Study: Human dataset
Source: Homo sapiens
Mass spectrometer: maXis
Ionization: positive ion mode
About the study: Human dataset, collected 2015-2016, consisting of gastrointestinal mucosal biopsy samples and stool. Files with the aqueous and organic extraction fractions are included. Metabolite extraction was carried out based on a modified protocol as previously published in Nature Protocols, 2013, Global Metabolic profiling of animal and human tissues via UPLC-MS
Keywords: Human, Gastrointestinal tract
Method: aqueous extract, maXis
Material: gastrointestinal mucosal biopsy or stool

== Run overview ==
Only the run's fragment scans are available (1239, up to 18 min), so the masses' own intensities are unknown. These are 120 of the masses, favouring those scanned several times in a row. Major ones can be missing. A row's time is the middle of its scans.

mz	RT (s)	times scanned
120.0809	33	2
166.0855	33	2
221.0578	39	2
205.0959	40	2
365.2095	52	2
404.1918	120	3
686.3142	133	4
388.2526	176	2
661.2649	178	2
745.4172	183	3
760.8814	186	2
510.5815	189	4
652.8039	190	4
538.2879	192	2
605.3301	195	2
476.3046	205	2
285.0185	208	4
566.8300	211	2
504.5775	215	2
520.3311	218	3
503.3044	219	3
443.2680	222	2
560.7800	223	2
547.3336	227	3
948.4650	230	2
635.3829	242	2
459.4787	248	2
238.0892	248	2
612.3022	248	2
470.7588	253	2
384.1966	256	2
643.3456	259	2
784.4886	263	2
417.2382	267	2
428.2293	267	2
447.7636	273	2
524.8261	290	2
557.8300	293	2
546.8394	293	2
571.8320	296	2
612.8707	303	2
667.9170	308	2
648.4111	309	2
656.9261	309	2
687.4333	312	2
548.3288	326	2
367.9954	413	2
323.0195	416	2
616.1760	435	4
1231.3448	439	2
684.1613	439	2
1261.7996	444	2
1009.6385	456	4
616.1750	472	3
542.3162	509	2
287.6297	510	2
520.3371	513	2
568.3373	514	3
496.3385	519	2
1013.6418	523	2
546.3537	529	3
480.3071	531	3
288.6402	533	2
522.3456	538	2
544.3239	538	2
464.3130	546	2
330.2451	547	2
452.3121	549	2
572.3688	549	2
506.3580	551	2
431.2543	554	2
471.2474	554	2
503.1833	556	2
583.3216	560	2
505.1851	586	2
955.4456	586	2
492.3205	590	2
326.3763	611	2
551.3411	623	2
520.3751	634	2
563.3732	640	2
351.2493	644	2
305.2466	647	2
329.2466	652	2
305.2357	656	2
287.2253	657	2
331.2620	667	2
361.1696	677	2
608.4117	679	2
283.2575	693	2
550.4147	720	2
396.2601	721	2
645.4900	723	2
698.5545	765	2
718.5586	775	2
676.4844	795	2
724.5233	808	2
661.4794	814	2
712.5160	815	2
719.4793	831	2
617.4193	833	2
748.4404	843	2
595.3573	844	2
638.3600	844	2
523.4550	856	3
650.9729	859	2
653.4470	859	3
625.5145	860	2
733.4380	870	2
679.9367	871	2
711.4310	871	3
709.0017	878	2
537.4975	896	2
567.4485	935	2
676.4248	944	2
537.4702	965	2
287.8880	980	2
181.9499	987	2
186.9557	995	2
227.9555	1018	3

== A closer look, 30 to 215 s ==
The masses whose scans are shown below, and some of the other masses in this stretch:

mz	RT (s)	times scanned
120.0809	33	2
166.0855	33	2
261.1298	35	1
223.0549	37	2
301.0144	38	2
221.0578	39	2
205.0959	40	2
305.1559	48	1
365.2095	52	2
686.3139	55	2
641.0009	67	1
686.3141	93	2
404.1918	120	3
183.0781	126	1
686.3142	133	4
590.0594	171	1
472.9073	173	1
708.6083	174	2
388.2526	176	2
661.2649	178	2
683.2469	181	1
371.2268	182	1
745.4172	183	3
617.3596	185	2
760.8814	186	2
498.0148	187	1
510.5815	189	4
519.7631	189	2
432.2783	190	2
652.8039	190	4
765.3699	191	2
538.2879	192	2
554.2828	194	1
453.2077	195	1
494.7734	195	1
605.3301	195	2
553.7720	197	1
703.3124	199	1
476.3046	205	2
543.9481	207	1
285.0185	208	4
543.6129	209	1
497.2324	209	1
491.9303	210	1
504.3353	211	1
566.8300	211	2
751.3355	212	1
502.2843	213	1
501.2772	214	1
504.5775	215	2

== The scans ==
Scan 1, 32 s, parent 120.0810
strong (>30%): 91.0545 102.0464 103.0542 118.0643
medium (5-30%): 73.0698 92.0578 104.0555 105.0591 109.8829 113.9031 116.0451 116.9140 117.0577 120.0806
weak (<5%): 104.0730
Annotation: Ion formula C8H10N+; adduct and structure open. Estimated probability 1.00.
Peak assignments:
120.0806 = C8H10N+ precursor
103.0542 = C8H7+
91.0545 = C7H7+

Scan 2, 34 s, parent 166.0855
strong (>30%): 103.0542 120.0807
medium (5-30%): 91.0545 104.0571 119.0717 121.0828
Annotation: Ion formula C9H12NO2+; adduct and structure open. Estimated probability 1.00.
Peak assignments:
120.0807 = C8H10N+
103.0542 = C8H7+
91.0545 = C7H7+

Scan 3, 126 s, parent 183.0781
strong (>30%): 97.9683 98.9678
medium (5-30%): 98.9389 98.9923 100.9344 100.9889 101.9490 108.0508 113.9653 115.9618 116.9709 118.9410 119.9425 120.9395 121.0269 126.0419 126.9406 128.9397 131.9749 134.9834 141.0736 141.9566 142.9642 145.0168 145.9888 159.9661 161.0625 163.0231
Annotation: Best ion formula, uncertain: C6H16O4P+. The call may need more than this one scan. Much of the strong signal is not assigned to this ion.

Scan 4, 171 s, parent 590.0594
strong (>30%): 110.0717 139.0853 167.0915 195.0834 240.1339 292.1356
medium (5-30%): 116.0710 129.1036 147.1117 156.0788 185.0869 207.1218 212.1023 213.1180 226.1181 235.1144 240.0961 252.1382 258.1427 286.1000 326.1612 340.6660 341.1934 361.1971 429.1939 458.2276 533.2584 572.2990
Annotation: Small ions: 147.1117 C6H15N2O2+, 116.0710 C5H10NO2+. No formula scored well. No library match.

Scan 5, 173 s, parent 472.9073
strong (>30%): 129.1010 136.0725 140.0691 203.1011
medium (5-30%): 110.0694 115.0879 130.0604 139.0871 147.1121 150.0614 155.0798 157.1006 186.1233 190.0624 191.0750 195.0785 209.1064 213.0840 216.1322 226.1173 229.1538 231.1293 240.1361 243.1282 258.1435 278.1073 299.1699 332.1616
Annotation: Small ions: 157.1006 C12H13+, 139.0871 C7H11N2O+. No formula scored well. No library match.

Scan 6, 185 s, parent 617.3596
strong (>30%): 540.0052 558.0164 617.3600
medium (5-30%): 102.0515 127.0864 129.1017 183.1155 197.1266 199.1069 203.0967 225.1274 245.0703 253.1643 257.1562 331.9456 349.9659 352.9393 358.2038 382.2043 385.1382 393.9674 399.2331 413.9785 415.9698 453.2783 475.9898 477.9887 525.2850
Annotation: Best ion formula, uncertain: C26H49N8O9+. A better scan would help confirm this.

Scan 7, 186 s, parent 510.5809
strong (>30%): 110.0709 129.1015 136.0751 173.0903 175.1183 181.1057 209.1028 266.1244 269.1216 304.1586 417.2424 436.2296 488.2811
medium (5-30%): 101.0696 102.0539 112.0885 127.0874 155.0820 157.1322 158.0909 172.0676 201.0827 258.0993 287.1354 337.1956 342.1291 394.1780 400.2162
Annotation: Small ions: 127.0874 C6H11N2O+, 102.0539 C4H8NO2+, 101.0696 C4H9N2O+. No formula scored well. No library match.

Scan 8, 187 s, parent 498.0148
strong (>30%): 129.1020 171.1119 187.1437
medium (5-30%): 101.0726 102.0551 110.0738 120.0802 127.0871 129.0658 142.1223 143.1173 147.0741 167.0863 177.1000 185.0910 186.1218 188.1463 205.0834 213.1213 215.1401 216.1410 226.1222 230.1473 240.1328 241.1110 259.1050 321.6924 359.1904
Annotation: Small ions: 127.0871 C6H11N2O+, 120.0802 C8H10N+, 102.0551 C4H8NO2+. Commonly read as 120.0802 (phenylalanine immonium), though other structures fit. No formula scored well. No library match.

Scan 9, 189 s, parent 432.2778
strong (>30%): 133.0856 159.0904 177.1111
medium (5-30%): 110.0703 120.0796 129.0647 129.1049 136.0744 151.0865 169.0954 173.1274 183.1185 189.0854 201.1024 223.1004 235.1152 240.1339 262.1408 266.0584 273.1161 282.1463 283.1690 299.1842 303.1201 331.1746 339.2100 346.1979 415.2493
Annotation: Ion formula C18H42NO10+; adduct and structure open. A better scan would help confirm this.

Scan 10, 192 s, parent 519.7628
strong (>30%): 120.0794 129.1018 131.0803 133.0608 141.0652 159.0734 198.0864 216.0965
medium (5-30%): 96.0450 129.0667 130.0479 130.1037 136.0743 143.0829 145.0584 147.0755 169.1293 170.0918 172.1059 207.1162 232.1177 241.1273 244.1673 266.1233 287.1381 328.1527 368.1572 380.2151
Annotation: Small ions: 131.0803 C5H11N2O2+, 96.0450 C5H6NO+. No formula scored well. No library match.

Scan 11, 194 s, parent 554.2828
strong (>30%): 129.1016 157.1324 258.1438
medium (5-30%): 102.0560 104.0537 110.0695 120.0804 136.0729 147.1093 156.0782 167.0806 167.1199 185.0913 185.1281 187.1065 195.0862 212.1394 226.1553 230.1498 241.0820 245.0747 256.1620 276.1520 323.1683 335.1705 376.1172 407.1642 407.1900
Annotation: Small ions: 120.0804 C8H10N+, 102.0560 C4H8NO2+. Commonly read as 120.0804 (phenylalanine immonium), though other structures fit. No formula scored well. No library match.

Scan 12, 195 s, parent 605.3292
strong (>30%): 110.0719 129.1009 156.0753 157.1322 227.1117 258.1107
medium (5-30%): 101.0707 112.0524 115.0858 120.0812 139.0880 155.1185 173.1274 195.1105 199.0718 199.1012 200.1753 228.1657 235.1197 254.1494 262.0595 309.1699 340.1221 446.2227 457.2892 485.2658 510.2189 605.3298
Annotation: Small ions: 155.1185 C8H15N2O+, 120.0812 C8H10N+, 115.0858 C5H11N2O+, 101.0707 C4H9N2O+. Commonly read as 120.0812 (phenylalanine immonium), though other structures fit. No formula scored well. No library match.

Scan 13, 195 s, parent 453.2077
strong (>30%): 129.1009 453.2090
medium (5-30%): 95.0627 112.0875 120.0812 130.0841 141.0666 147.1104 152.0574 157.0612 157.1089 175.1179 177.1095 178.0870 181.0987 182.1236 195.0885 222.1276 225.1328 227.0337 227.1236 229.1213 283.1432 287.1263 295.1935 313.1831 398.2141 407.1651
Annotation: Neutral losses: C2H6O to 407.1651, C12H20O10 to 129.1009. Small ions: 120.0812 C8H10N+. Commonly read as 120.0812 (phenylalanine immonium), though other structures fit. No formula scored well. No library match.

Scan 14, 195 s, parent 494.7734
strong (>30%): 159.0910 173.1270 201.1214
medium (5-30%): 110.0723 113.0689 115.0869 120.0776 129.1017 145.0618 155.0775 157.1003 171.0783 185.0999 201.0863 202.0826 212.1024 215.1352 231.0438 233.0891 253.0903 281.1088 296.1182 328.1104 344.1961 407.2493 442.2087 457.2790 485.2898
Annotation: Small ions: 115.0869 C5H11N2O+. No formula scored well. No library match.

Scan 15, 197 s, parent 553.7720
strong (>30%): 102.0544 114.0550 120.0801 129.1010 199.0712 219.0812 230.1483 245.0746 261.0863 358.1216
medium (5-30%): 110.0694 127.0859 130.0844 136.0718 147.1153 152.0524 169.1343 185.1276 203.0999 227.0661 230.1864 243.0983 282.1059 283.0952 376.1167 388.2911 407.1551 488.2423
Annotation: Small ions: 169.1343 C9H17N2O+, 114.0550 C5H8NO2+, 102.0544 C4H8NO2+. No formula scored well. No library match.

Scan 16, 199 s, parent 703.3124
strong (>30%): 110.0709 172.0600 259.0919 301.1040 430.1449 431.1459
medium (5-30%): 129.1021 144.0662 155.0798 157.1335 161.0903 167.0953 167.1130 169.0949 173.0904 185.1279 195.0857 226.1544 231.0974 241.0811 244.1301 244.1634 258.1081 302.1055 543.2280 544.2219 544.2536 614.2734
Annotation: Small ions: 161.0903 C6H13N2O3+. No formula scored well. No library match.

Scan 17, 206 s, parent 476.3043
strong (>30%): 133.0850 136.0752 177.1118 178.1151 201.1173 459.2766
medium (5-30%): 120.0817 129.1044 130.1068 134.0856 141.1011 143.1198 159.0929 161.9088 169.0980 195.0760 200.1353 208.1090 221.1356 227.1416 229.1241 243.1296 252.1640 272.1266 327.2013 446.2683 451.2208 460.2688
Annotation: Best ion formula, uncertain: C20H46NO11+. A better scan would help confirm this. Much of the strong signal is not assigned to this ion.

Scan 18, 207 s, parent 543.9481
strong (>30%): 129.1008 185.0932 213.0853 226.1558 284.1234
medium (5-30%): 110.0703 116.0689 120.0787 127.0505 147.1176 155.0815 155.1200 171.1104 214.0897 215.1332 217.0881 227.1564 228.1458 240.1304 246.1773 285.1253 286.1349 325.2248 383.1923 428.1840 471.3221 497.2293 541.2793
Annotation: Small ions: 147.1176 C11H15+, 116.0689 C5H10NO2+. No formula scored well. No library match.

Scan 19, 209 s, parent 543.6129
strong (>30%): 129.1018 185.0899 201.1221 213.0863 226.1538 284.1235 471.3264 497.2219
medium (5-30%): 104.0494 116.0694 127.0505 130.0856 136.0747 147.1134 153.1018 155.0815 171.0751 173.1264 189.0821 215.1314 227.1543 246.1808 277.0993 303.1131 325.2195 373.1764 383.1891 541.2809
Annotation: Small ions: 116.0694 C5H10NO2+, 104.0494 C7H6N+. No formula scored well. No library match.

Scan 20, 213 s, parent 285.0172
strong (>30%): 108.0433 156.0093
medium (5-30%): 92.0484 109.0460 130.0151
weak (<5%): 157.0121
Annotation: Tentatively Sulfachloropyridazine, Nc1ccc(S(=O)(=O)Nc2ccc(Cl)nn2)cc1 (C10H9ClN4O2S, [M+H]+). Estimated probability 0.65. Likely class: Benzene and substituted derivatives.
Peak assignments:
130.0151 = C4H5ClN3+
108.0433 = C6H6NO+
92.0484 = C6H6N+
Possible structures for C10H9ClN4O2S [M+H]+ (probability):
Sulfachloropyridazine, Nc1ccc(S(=O)(=O)Nc2ccc(Cl)nn2)cc1 0.65
Sulfaclozine, Nc1ccc(S(=O)(=O)Nc2cncc(Cl)n2)cc1 0.05
none of these 0.30

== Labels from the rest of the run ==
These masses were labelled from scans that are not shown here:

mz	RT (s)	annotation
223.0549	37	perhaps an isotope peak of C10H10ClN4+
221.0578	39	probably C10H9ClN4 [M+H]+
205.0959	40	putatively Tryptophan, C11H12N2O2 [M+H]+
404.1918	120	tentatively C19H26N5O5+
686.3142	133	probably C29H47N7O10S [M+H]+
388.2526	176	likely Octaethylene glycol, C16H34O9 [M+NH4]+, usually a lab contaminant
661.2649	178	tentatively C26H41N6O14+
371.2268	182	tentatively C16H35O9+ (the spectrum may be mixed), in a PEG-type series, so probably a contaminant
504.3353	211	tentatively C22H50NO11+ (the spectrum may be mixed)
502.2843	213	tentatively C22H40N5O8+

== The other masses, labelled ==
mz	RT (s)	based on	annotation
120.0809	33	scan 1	C8H10N+
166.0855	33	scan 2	C9H12NO2+
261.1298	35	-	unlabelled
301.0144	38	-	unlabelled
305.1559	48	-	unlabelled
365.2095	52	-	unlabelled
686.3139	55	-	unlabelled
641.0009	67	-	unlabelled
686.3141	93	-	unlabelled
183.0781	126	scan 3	tentatively C6H16O4P+ (the spectrum may be mixed)
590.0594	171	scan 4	unlabelled
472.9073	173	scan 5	unlabelled
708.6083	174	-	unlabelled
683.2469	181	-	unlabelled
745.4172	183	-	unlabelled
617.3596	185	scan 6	tentatively C26H49N8O9+
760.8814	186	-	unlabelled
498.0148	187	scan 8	unlabelled
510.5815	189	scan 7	unlabelled
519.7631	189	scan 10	unlabelled
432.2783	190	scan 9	probably C18H42NO10+, in a PEG-type series, so probably a contaminant
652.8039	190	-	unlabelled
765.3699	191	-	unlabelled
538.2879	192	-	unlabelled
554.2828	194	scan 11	unlabelled
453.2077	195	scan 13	unlabelled
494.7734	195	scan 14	unlabelled
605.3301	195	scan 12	unlabelled
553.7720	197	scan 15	unlabelled
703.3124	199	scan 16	unlabelled
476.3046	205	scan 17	tentatively C20H46NO11+ (the spectrum may be mixed), in a PEG-type series, so probably a contaminant
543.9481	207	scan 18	unlabelled
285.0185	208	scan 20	tentatively Sulfachloropyridazine, C10H9ClN4O2S [M+H]+, often an added standard
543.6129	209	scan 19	unlabelled
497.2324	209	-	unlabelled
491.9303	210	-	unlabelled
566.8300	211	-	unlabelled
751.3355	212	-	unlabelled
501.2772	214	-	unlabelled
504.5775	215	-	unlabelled